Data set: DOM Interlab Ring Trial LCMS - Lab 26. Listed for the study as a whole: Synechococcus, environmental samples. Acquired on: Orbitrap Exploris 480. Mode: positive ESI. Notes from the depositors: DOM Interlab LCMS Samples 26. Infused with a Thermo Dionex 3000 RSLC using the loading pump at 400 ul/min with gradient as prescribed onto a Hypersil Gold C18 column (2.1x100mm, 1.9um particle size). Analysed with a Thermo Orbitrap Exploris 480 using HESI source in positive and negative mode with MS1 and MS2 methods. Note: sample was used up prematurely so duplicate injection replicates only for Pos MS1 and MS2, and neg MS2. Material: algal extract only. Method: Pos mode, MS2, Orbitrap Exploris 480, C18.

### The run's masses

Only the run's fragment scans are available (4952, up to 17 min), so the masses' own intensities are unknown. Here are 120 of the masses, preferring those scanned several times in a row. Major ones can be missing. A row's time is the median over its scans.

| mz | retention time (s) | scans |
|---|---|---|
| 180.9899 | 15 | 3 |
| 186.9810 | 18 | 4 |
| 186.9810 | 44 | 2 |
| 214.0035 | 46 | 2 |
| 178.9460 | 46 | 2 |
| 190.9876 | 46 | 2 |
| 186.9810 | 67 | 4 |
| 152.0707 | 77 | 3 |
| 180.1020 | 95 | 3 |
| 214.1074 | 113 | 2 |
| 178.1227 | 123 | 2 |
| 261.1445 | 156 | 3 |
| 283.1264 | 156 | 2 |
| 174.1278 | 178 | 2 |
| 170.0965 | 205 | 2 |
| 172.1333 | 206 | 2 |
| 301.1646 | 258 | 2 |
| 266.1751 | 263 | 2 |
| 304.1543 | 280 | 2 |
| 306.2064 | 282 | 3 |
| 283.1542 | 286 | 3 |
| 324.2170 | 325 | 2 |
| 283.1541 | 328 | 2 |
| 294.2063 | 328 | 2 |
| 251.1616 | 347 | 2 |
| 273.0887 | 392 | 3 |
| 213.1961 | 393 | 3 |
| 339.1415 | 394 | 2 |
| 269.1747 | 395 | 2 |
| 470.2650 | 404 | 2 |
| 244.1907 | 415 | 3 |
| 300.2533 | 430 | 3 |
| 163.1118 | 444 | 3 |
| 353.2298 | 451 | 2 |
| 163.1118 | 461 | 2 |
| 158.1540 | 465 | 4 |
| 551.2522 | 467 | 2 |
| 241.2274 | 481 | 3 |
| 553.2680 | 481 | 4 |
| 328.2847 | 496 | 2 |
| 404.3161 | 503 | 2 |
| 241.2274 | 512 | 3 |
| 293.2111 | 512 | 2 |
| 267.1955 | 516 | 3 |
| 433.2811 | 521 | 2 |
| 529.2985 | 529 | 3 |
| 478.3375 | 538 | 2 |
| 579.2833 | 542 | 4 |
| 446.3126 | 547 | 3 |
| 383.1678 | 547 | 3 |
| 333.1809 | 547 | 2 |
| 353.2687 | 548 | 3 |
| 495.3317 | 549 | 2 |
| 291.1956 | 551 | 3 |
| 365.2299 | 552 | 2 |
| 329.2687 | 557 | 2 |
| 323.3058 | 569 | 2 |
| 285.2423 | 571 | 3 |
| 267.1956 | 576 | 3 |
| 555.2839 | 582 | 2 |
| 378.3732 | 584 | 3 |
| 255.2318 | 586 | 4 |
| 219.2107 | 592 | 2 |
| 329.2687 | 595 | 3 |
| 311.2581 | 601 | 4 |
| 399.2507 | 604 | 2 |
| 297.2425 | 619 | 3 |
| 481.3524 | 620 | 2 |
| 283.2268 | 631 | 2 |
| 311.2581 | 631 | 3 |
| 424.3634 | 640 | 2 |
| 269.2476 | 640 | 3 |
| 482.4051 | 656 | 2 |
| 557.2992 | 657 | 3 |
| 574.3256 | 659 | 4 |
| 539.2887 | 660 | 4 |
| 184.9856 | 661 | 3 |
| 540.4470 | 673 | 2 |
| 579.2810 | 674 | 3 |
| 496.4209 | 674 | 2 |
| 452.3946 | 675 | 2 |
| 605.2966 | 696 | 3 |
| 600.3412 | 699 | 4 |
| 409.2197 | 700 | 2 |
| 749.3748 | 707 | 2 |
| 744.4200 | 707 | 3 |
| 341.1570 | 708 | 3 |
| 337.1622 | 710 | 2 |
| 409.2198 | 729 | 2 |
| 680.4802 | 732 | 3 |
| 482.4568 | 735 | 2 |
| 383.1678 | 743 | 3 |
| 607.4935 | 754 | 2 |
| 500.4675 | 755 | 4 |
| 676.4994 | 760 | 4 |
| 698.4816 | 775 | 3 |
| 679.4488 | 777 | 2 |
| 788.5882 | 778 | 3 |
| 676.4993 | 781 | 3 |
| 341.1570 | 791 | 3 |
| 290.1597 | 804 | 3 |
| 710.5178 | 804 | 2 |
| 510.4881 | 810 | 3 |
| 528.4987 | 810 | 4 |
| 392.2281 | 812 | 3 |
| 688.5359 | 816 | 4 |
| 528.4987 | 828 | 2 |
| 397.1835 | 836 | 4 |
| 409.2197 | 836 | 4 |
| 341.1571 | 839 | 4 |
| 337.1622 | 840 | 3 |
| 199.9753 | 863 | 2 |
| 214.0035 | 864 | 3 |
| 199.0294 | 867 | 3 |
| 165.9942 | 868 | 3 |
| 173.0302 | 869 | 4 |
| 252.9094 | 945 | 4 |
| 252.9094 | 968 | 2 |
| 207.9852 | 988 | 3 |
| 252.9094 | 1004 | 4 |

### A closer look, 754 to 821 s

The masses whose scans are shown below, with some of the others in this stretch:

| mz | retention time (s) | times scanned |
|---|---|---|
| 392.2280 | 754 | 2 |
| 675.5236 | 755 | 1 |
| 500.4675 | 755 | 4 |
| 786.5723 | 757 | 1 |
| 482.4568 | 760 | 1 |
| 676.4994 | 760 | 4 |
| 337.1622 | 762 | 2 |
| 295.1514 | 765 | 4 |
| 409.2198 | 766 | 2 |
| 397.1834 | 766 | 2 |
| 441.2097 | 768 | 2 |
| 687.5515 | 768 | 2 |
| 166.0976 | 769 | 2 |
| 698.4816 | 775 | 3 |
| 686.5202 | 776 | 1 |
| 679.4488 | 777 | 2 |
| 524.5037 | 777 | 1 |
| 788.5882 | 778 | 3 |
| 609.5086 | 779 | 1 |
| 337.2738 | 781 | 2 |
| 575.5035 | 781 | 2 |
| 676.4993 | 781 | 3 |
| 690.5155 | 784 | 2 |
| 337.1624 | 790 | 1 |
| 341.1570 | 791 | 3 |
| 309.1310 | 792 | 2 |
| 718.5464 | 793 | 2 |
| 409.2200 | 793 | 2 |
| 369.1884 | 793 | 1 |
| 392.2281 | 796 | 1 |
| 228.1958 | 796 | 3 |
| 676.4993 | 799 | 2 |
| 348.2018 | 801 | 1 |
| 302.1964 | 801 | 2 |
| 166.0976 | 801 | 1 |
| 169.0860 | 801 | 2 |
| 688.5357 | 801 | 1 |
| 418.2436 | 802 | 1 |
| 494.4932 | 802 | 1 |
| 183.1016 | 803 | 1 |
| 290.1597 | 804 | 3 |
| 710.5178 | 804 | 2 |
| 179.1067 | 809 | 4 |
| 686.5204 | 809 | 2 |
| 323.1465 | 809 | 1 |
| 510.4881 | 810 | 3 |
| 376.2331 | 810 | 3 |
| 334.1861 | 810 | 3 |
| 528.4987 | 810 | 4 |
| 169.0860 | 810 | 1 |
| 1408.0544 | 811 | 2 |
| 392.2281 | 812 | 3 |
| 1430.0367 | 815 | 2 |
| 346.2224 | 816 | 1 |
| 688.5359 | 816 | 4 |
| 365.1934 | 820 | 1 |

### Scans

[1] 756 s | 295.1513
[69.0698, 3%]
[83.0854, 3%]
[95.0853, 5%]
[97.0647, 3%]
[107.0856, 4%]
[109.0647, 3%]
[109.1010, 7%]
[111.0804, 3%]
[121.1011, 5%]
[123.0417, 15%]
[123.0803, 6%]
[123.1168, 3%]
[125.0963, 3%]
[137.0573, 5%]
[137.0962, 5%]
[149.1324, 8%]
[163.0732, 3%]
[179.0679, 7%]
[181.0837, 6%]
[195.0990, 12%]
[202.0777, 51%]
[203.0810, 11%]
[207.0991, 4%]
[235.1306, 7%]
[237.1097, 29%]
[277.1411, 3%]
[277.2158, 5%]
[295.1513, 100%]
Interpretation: Likely magnesium adduct ion: MgC16H24O2Na+. (p = 0.56)

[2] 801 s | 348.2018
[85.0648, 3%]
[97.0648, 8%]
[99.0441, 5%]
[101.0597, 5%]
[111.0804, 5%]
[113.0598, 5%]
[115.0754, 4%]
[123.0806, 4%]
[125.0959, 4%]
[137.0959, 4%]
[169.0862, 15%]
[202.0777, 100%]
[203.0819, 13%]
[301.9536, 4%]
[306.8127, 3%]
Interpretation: Fragments with one fitting formula: 169.0862 C9H13O3+, 113.0598 C6H9O2+, 111.0804 C7H11O+, 101.0597 C5H9O2+, 99.0441 C5H7O2+, 97.0648 C6H9O+.

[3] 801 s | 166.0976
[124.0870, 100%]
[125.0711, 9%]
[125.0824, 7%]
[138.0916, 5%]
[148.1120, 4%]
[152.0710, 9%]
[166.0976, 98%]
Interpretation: Likely formula C8H11N3O ([M+H]+, ion C8H12N3O+). (p = 0.99).
Ranked candidates for C8H11N3O [M+H]+:
N-(2,5-dimethylpyrimidin-4-yl)acetamide, CC(=O)Nc1nc(C)ncc1C (in silico), p=0.08
N-(2,6-dimethylpyrimidin-4-yl)acetamide, CC(=O)Nc1cc(C)nc(C)n1 (in silico), p=0.06
N-(4,6-dimethylpyrimidin-2-yl)acetamide, CC(=O)Nc1nc(C)cc(C)n1, p=0.06
not listed, p=0.80
Peaks:
m/z 124.0870 C6H10N3+ loss of C2H2O
m/z 125.0711 C6H9N2O+ loss of C2H3N
m/z 166.0976 C8H12N3O+ precursor

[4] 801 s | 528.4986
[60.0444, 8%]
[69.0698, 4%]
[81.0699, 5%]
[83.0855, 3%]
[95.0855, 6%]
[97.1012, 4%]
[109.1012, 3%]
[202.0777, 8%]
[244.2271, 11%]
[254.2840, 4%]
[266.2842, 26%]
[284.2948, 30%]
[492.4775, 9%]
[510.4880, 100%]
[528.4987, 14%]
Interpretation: Likely formula C32H65NO4 ([M+H]+, ion C32H66NO4+). (p = 0.99). Likely class: Sphingolipids.
Peaks:
m/z 60.0444 C2H6NO+
m/z 81.0699 C6H9+
m/z 95.0855 C7H11+
m/z 244.2271 C14H30NO2+
m/z 266.2842 C18H36N+
m/z 284.2948 C18H38NO+
m/z 492.4775 C32H62NO2+ loss of 2 H2O
m/z 510.4880 C32H64NO3+ loss of H2O
m/z 528.4987 C32H66NO4+ precursor

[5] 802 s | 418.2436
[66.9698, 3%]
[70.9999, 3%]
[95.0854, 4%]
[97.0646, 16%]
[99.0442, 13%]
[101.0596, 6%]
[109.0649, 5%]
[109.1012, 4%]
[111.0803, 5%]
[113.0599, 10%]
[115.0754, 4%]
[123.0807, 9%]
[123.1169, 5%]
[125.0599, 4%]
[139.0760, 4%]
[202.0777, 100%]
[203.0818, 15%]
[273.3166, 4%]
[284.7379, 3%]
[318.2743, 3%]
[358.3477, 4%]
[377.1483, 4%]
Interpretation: Best ion formula, uncertain: C20H36NO8+. This ion alone may not settle the call. (p = 0.69).
Peaks:
m/z 97.0646 C6H9O+
m/z 99.0442 C5H7O2+
m/z 101.0596 C5H9O2+
m/z 109.0649 C7H9O+
m/z 109.1012 C8H13+
m/z 111.0803 C7H11O+
m/z 113.0599 C6H9O2+
m/z 115.0754 C6H11O2+
m/z 123.0807 C8H11O+
m/z 123.1169 C9H15+

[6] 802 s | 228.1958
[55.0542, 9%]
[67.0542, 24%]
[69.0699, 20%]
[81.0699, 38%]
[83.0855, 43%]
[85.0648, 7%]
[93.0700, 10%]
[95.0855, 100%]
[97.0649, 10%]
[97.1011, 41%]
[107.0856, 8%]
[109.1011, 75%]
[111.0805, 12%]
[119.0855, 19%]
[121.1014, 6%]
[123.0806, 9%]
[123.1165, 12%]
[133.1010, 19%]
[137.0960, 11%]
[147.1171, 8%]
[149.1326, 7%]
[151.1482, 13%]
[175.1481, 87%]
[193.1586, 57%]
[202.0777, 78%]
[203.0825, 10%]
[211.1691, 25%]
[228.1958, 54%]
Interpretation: Composition C13H26NO2+; not identified further. (p = 1.00).
Peaks:
m/z 55.0542 C4H7+ loss of C9H19NO2
m/z 67.0542 C5H7+ loss of C8H19NO2
m/z 69.0699 C5H9+ loss of C8H17NO2
m/z 81.0699 C6H9+ loss of C7H17NO2
m/z 83.0855 C6H11+ loss of C7H15NO2
m/z 85.0648 C5H9O+ loss of C8H17NO
m/z 93.0700 C7H9+
m/z 95.0855 C7H11+ loss of C6H15NO2
m/z 97.0649 C6H9O+ loss of C7H17NO
m/z 97.1011 C7H13+ loss of C6H13NO2
m/z 107.0856 C8H11+
m/z 109.1011 C8H13+ loss of C5H13NO2
m/z 111.0805 C7H11O+ loss of C6H15NO
m/z 119.0855 C9H11+
m/z 121.1014 C9H13+
m/z 123.0806 C8H11O+
m/z 123.1165 C9H15+ loss of C4H11NO2
m/z 133.1010 C10H13+
m/z 147.1171 C11H15+
m/z 149.1326 C11H17+
m/z 151.1482 C11H19+ loss of C2H7NO2
m/z 175.1481 C13H19+ loss of 2 H2O + NH3
m/z 193.1586 C13H21O+ loss of H2O + NH3
m/z 211.1691 C13H23O2+ loss of NH3
m/z 228.1958 C13H26NO2+ precursor

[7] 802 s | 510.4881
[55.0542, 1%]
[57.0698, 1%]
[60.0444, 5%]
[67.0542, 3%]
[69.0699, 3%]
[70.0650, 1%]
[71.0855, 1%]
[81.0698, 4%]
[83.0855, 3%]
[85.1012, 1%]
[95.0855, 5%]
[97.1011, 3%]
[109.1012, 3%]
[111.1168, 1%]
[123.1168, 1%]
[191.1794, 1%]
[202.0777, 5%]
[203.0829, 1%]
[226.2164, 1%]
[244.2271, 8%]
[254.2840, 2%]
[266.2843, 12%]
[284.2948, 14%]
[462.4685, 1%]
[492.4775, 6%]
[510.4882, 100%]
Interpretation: Elutes with scan 4, and together they fit one molecule, C32H65NO4, as [M+H]+ there and [M+H-H2O]+ here. That would make the ion C32H64NO3+.
Peaks:
m/z 60.0444 C2H6NO+
m/z 67.0542 C5H7+
m/z 69.0699 C5H9+
m/z 71.0855 C5H11+
m/z 81.0698 C6H9+
m/z 83.0855 C6H11+
m/z 95.0855 C7H11+
m/z 97.1011 C7H13+
m/z 109.1012 C8H13+
m/z 111.1168 C8H15+
m/z 123.1168 C9H15+
m/z 226.2164 C14H28NO+
m/z 244.2271 C14H30NO2+
m/z 254.2840 C17H36N+
m/z 266.2843 C18H36N+
m/z 284.2948 C18H38NO+
m/z 492.4775 C32H62NO2+ loss of H2O
m/z 510.4882 C32H64NO3+ precursor

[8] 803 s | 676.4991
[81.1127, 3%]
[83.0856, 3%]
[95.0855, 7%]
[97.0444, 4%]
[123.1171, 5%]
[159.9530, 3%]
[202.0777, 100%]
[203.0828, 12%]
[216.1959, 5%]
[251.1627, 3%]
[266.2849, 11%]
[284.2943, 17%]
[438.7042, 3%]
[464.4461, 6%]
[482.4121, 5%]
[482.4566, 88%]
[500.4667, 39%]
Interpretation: Likely formula C36H69NO10 ([M+H]+, ion C36H70NO10+). (p = 0.94).
Ranked candidates for C36H69NO10 [M+H]+:
CCCCCCCCCCCCCCCC(O)C(COC1OC(C(=O)O)C(O)C(O)C1O)NC(=O)C(O)CCCCCCCCCC (in silico), p=0.22
not listed, p=0.78
Peaks:
m/z 95.0855 C7H11+
m/z 123.1171 C9H15+
m/z 216.1959 C12H26NO2+
m/z 266.2849 C18H36N+
m/z 284.2943 C18H38NO+
m/z 464.4461 C30H58NO2+
m/z 482.4566 C30H60NO3+ loss of C6H10O7
m/z 500.4667 C30H62NO4+ loss of C6H8O6

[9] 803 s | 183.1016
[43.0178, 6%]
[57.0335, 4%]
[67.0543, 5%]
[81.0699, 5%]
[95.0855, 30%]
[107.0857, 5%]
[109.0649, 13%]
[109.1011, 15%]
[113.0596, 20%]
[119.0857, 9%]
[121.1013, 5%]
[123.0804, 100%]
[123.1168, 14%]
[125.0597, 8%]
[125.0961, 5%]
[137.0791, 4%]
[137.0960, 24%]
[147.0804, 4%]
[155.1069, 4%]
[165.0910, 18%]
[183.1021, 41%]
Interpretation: Likely formula C10H14O3 ([M+H]+, ion C10H15O3+). (p = 0.84).
Peaks:
m/z 43.0178 C2H3O+ loss of C8H12O2
m/z 57.0335 C3H5O+ loss of C7H10O2
m/z 67.0543 C5H7+ loss of C5H8O3
m/z 81.0699 C6H9+ loss of C4H6O3
m/z 95.0855 C7H11+ loss of C3H4O3
m/z 107.0857 C8H11+ loss of C2H4O3
m/z 109.0649 C7H9O+ loss of C3H6O2
m/z 109.1011 C8H13+ loss of C2H2O3
m/z 113.0596 C6H9O2+ loss of C4H6O
m/z 119.0857 C9H11+ loss of CH2O2 + H2O
m/z 121.1013 C9H13+ loss of CH2O3
m/z 123.0804 C8H11O+ loss of C2H4O2
m/z 125.0597 C7H9O2+ loss of C3H6O
m/z 125.0961 C8H13O+ loss of C2H2O2
m/z 137.0960 C9H13O+ loss of CH2O2
m/z 147.0804 C10H11O+ loss of 2 H2O
m/z 165.0910 C10H13O2+ loss of H2O
m/z 183.1021 C10H15O3+ precursor

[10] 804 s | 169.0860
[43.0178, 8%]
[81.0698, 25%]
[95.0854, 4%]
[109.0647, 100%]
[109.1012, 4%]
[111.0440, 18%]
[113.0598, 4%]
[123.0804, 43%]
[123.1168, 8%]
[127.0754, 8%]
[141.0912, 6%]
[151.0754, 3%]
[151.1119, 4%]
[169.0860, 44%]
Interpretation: Composition C9H13O3+; not identified further. (p = 1.00).
Peaks:
m/z 43.0178 C2H3O+ loss of C7H10O2
m/z 81.0698 C6H9+ loss of C3H4O3
m/z 109.0647 C7H9O+ loss of C2H4O2
m/z 111.0440 C6H7O2+ loss of C3H6O
m/z 113.0598 C6H9O2+ loss of C3H4O
m/z 123.0804 C8H11O+ loss of CH2O2
m/z 127.0754 C7H11O2+ loss of C2H2O
m/z 141.0912 C8H13O2+ loss of CO
m/z 169.0860 C9H13O3+ precursor

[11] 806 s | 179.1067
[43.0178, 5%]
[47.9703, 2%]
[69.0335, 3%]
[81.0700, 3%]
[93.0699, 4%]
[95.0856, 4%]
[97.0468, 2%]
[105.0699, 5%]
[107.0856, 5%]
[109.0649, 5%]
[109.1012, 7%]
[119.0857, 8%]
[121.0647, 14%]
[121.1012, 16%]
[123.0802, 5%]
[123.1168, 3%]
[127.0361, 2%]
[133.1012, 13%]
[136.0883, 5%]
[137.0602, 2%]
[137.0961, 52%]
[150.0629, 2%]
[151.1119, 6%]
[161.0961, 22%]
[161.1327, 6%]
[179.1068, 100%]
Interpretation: Likely formula C11H14O2 ([M+H]+, ion C11H15O2+). (p = 0.83). Likely class: Organooxygen compounds.
Ranked candidates for C11H14O2 [M+H]+:
3-acetyl-2,4,4-trimethylcyclohexa-2,5-dien-1-one, CC(=O)C1=C(C)C(=O)C=CC1(C)C, p=0.16
2,6-dimethyl-6-(2-oxopropyl)cyclohexa-2,4-dien-1-one, CC(=O)CC1(C)C=CC=C(C)C1=O, p=0.10
5-acetyl-4,6,6-trimethylcyclohexa-2,4-dien-1-one, CC(=O)C1=C(C)C=CC(=O)C1(C)C, p=0.07
not listed, p=0.67
Peaks:
m/z 43.0178 C2H3O+ loss of C9H12O
m/z 69.0335 C4H5O+ loss of C7H10O
m/z 81.0700 C6H9+ loss of C5H6O2
m/z 93.0699 C7H9+ loss of C4H6O2
m/z 95.0856 C7H11+ loss of C4H4O2
m/z 105.0699 C8H9+ loss of C3H6O2
m/z 107.0856 C8H11+ loss of C3H4O2
m/z 109.0649 C7H9O+ loss of C4H6O
m/z 109.1012 C8H13+ loss of C3H2O2
m/z 119.0857 C9H11+ loss of C2H4O2
m/z 121.0647 C8H9O+ loss of C3H6O
m/z 121.1012 C9H13+ loss of C2H2O2
m/z 123.0802 C8H11O+ loss of C3H4O
m/z 123.1168 C9H15+ loss of C2O2
m/z 133.1012 C10H13+ loss of CH2O2
m/z 136.0883 C9H12O+•
m/z 137.0602 C8H9O2+ loss of C3H6
m/z 137.0961 C9H13O+ loss of C2H2O
m/z 151.1119 C10H15O+ loss of CO
m/z 161.0961 C11H13O+ loss of H2O
m/z 179.1068 C11H15O2+ precursor

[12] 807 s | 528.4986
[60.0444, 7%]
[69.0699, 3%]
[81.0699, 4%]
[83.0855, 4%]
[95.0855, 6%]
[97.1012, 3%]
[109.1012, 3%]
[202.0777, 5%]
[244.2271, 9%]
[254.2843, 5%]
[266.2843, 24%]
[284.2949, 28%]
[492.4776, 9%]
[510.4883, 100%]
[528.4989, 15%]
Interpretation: Composition C32H66NO4+; not identified further. (p = 1.00).
Peaks:
m/z 60.0444 C2H6NO+
m/z 95.0855 C7H11+
m/z 244.2271 C14H30NO2+
m/z 254.2843 C17H36N+
m/z 266.2843 C18H36N+
m/z 284.2949 C18H38NO+
m/z 492.4776 C32H62NO2+ loss of 2 H2O
m/z 510.4883 C32H64NO3+ loss of H2O
m/z 528.4989 C32H66NO4+ precursor

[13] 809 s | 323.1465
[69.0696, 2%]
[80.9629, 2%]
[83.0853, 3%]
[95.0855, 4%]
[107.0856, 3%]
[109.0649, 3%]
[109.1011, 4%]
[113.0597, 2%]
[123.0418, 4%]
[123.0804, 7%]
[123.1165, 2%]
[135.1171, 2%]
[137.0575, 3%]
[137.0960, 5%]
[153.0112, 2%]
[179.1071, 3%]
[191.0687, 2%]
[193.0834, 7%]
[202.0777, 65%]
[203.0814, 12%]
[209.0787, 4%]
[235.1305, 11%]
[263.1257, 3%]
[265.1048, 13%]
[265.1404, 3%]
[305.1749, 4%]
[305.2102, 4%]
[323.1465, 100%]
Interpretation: Best ion formula, uncertain: C15H24NaO6+.

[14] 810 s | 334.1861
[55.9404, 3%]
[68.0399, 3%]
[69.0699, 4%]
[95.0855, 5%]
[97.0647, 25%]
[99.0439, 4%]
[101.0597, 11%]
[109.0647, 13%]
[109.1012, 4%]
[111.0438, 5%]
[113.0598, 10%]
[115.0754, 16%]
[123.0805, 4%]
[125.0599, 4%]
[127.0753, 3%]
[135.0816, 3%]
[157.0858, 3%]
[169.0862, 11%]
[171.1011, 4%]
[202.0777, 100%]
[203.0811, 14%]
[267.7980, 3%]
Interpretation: Best ion formula, uncertain: C15H28NO7+. This ion alone may not settle the call. Some main peaks are unassigned, so the spectrum may be mixed.

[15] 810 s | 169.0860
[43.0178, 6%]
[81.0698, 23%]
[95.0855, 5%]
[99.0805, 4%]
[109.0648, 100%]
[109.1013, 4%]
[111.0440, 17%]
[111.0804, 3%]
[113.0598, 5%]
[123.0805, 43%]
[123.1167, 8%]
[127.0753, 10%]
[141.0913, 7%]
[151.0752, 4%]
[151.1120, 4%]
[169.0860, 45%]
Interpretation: Composition C9H13O3+; not identified further. (p = 1.00).
Peaks:
m/z 43.0178 C2H3O+ loss of C7H10O2
m/z 81.0698 C6H9+ loss of C3H4O3
m/z 95.0855 C7H11+ loss of C2H2O3
m/z 99.0805 C6H11O+ loss of C3H2O2
m/z 109.0648 C7H9O+ loss of C2H4O2
m/z 111.0440 C6H7O2+ loss of C3H6O
m/z 113.0598 C6H9O2+ loss of C3H4O
m/z 123.0805 C8H11O+ loss of CH2O2
m/z 127.0753 C7H11O2+ loss of C2H2O
m/z 141.0913 C8H13O2+ loss of CO
m/z 169.0860 C9H13O3+ precursor

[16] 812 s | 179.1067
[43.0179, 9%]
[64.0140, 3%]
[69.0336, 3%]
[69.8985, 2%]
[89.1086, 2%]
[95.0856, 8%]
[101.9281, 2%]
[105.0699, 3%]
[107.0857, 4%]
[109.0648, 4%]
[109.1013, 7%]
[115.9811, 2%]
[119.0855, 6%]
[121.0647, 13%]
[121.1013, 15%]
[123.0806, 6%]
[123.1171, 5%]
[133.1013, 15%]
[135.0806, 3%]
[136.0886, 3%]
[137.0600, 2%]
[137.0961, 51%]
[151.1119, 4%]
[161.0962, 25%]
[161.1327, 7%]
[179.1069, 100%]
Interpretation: Composition C11H15O2+; not identified further. (p = 1.00). Likely class: Organooxygen compounds.
Peaks:
m/z 43.0179 C2H3O+ loss of C9H12O
m/z 69.0336 C4H5O+ loss of C7H10O
m/z 95.0856 C7H11+ loss of C4H4O2
m/z 105.0699 C8H9+ loss of C3H6O2
m/z 107.0857 C8H11+ loss of C3H4O2
m/z 109.0648 C7H9O+ loss of C4H6O
m/z 109.1013 C8H13+ loss of C3H2O2
m/z 119.0855 C9H11+ loss of C2H4O2
m/z 121.0647 C8H9O+ loss of C3H6O
m/z 121.1013 C9H13+ loss of C2H2O2
m/z 123.0806 C8H11O+ loss of C3H4O
m/z 123.1171 C9H15+ loss of C2O2
m/z 133.1013 C10H13+ loss of CH2O2
m/z 135.0806 C9H11O+ loss of C2H4O
m/z 137.0600 C8H9O2+ loss of C3H6
m/z 137.0961 C9H13O+ loss of C2H2O
m/z 151.1119 C10H15O+ loss of CO
m/z 161.0962 C11H13O+ loss of H2O
m/z 179.1069 C11H15O2+ precursor

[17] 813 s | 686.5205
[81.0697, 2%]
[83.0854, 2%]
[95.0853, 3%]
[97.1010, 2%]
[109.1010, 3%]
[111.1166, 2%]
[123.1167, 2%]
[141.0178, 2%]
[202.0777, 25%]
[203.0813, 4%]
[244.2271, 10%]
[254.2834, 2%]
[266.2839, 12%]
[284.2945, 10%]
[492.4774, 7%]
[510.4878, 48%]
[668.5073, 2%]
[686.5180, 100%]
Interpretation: [M+H-H2O]+ of C38H73NO10; a weak lead is Alpha-Galactouronosylceramide II, CCCCCCCCCCCCCCCC(O)C(COC1OC(C(=O)O)C(O)C(O)C1O)NC(=O)C(O)CCCCCCCCCCCC or something close to it. (p = 0.59). Likely class: Sphingolipids.
Peaks:
m/z 81.0697 C6H9+
m/z 95.0853 C7H11+
m/z 97.1010 C7H13+
m/z 109.1010 C8H13+
m/z 244.2271 C14H30NO2+
m/z 266.2839 C18H36N+
m/z 284.2945 C18H38NO+
m/z 492.4774 C32H62NO2+ loss of C6H10O7
m/z 510.4878 C32H64NO3+ loss of C6H8O6
m/z 686.5180 C38H72NO9+ precursor

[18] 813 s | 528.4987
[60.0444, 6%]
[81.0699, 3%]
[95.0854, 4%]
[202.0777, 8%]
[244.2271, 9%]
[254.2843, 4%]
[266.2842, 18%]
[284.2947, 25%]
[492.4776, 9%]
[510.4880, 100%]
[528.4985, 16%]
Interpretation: Composition C32H66NO4+; not identified further. (p = 1.00). Likely class: Sphingolipids.
Peaks:
m/z 60.0444 C2H6NO+
m/z 95.0854 C7H11+
m/z 244.2271 C14H30NO2+
m/z 266.2842 C18H36N+
m/z 284.2947 C18H38NO+
m/z 492.4776 C32H62NO2+ loss of 2 H2O
m/z 510.4880 C32H64NO3+ loss of H2O
m/z 528.4985 C32H66NO4+ precursor

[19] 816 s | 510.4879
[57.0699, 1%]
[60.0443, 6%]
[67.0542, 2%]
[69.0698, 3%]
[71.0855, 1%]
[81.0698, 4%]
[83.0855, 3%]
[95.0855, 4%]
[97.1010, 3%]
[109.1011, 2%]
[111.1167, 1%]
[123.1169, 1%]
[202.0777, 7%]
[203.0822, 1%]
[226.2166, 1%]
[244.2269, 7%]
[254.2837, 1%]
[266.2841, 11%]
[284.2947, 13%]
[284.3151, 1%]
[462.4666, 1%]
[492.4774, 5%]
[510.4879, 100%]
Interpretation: This mass peaks at the same time as that of scan 4, and together they fit one molecule, C32H65NO4, as [M+H]+ there and [M+H-H2O]+ here. Tentatively the lipid Cer 32:0;O3 (C32H65NO4, [M+H-H2O]+). (p = 0.61).
Peaks:
m/z 57.0699 C4H9+
m/z 60.0443 C2H6NO+
m/z 67.0542 C5H7+
m/z 69.0698 C5H9+
m/z 71.0855 C5H11+
m/z 81.0698 C6H9+
m/z 83.0855 C6H11+
m/z 95.0855 C7H11+
m/z 97.1010 C7H13+
m/z 109.1011 C8H13+
m/z 111.1167 C8H15+
m/z 123.1169 C9H15+
m/z 226.2166 C14H28NO+
m/z 244.2269 C14H30NO2+
m/z 254.2837 C17H36N+
m/z 266.2841 C18H36N+
m/z 284.2947 C18H38NO+
m/z 462.4666 C31H60NO+ loss of CH4O2
m/z 492.4774 C32H62NO2+ loss of H2O
m/z 510.4879 C32H64NO3+ precursor

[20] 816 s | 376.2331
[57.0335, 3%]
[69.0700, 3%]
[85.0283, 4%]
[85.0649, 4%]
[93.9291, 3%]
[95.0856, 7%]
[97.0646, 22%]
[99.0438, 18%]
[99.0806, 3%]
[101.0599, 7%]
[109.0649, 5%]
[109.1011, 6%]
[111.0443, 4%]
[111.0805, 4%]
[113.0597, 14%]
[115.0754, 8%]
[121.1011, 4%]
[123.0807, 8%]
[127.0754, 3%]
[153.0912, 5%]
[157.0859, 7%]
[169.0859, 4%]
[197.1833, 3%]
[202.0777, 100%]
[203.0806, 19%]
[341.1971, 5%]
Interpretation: Best ion formula, uncertain: C18H34NO7+. This ion alone may not settle the call.

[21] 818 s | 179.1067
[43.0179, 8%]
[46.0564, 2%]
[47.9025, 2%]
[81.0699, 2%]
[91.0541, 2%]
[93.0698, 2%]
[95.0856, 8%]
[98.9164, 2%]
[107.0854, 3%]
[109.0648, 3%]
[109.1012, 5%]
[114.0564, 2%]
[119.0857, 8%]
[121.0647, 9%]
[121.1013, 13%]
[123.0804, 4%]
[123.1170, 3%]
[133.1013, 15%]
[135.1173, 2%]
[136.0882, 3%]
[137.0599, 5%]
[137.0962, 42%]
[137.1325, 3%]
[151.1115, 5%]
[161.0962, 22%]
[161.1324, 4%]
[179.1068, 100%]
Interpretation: Composition C11H15O2+; not identified further. (p = 1.00).
Peaks:
m/z 43.0179 C2H3O+ loss of C9H12O
m/z 81.0699 C6H9+ loss of C5H6O2
m/z 91.0541 C7H7+ loss of C4H8O2
m/z 93.0698 C7H9+ loss of C4H6O2
m/z 95.0856 C7H11+ loss of C4H4O2
m/z 107.0854 C8H11+ loss of C3H4O2
m/z 109.0648 C7H9O+ loss of C4H6O
m/z 109.1012 C8H13+ loss of C3H2O2
m/z 119.0857 C9H11+ loss of C2H4O2
m/z 121.0647 C8H9O+ loss of C3H6O
m/z 121.1013 C9H13+ loss of C2H2O2
m/z 123.0804 C8H11O+ loss of C3H4O
m/z 123.1170 C9H15+ loss of C2O2
m/z 133.1013 C10H13+ loss of CH2O2
m/z 135.1173 C10H15+ loss of CO2
m/z 137.0599 C8H9O2+ loss of C3H6
m/z 137.0962 C9H13O+ loss of C2H2O
m/z 151.1115 C10H15O+ loss of CO
m/z 161.0962 C11H13O+ loss of H2O
m/z 179.1068 C11H15O2+ precursor

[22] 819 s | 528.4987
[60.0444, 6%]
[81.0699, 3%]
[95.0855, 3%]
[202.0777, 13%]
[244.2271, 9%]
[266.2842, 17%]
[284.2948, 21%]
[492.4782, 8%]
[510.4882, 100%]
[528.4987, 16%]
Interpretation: Comes out with scan 19, and together they fit one molecule, C32H65NO4, as [M+H-H2O]+ there and [M+H]+ here. So this ion is probably C32H66NO4+.
Peaks:
m/z 60.0444 C2H6NO+
m/z 244.2271 C14H30NO2+
m/z 266.2842 C18H36N+
m/z 284.2948 C18H38NO+
m/z 492.4782 C32H62NO2+ loss of 2 H2O
m/z 510.4882 C32H64NO3+ loss of H2O
m/z 528.4987 C32H66NO4+ precursor

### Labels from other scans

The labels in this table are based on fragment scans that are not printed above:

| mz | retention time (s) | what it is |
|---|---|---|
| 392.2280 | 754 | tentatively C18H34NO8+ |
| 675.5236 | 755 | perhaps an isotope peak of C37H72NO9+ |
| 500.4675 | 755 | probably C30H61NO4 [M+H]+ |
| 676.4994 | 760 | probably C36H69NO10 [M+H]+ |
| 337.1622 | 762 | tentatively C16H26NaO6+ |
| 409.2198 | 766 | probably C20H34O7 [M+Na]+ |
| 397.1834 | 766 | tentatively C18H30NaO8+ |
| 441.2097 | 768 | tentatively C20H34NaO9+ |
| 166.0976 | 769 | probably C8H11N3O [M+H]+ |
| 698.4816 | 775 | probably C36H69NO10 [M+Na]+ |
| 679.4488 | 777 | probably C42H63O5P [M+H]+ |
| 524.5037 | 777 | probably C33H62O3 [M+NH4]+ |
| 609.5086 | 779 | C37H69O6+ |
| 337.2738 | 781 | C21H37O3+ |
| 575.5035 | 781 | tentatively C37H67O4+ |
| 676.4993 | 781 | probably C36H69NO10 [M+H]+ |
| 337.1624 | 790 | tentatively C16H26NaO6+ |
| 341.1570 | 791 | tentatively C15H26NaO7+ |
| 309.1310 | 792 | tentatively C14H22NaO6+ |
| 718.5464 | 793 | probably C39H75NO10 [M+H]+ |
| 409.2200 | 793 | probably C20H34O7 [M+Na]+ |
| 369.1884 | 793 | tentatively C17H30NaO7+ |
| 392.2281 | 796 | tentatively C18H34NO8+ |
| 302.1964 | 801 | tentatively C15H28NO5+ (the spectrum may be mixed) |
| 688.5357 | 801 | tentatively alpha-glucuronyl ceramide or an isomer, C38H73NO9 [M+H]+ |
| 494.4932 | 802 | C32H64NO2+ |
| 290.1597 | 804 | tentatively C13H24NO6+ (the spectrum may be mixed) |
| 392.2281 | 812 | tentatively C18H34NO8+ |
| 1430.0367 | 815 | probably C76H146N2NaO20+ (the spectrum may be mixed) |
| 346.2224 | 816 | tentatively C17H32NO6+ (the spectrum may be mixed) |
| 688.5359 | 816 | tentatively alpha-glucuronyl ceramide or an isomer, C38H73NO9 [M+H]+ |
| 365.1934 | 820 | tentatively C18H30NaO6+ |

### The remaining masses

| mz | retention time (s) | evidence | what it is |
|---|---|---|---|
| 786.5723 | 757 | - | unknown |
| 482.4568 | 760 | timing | probably [M+H-H2O]+ of the molecule that gives 500.4675 (C30H61NO4) |
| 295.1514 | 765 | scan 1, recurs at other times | probably a magnesium adduct ion (perhaps background, or a peak's tail) |
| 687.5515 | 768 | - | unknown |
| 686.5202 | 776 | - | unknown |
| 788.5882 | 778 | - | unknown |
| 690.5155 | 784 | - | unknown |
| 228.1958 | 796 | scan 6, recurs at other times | C13H26NO2+ (perhaps background, or a peak's tail) |
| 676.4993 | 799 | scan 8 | probably C36H69NO10 [M+H]+ |
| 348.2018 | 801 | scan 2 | unknown |
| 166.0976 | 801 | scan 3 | probably C8H11N3O [M+H]+ |
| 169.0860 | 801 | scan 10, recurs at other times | C9H13O3+ (perhaps background, or a peak's tail) |
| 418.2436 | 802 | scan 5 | tentatively C20H36NO8+ |
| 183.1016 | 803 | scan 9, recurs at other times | probably C10H14O3 [M+H]+ (perhaps background, or a peak's tail) |
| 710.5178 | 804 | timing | probably [M+Na]+ of the molecule that gives 688.5357 (tentatively alpha-glucuronyl ceramide or an isomer) |
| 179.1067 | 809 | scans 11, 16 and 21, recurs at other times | probably C11H14O2 [M+H]+ (perhaps background, or a peak's tail) |
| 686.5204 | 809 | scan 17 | tentatively Alpha-Galactouronosylceramide II or an isomer, C38H73NO10 [M+H-H2O]+ |
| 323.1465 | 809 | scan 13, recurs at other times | tentatively C15H24NaO6+ (perhaps background, or a peak's tail) |
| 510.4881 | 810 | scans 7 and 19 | tentatively Cer 32:0;O3, C32H65NO4 [M+H-H2O]+ |
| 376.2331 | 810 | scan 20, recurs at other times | tentatively C18H34NO7+ (perhaps background, or a peak's tail) |
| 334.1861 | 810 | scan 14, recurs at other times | tentatively C15H28NO7+ (the spectrum may be mixed) (perhaps background, or a peak's tail) |
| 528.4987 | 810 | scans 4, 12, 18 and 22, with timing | probably [M+H]+ of the molecule that gives 510.4881 (tentatively Cer 32:0;O3) |
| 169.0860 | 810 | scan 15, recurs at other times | C9H13O3+ (perhaps background, or a peak's tail) |
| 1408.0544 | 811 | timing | probably [2M+H]+ of the molecule that gives 686.5204 (tentatively Alpha-Galactouronosylceramide II or an isomer) |

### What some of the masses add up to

- At 755 s, 2 masses probably come from one molecule, C30H61NO4: 500.4675 [M+H]+ and 482.4568 [M+H-H2O]+.
- At 801 s, 2 masses probably come from one molecule, tentatively alpha-glucuronyl ceramide or an isomer (C38H73NO9): 688.5357 [M+H]+ and 710.5178 [M+Na]+.
- At 809 s, 2 masses probably come from one molecule, tentatively Alpha-Galactouronosylceramide II or an isomer (C38H73NO10): 686.5204 [M+H-H2O]+ and 1408.0544 [2M+H]+.
- At 810 s, 2 masses probably come from one molecule, tentatively Cer 32:0;O3 (C32H65NO4): 510.4881 [M+H-H2O]+ and 528.4987 [M+H]+.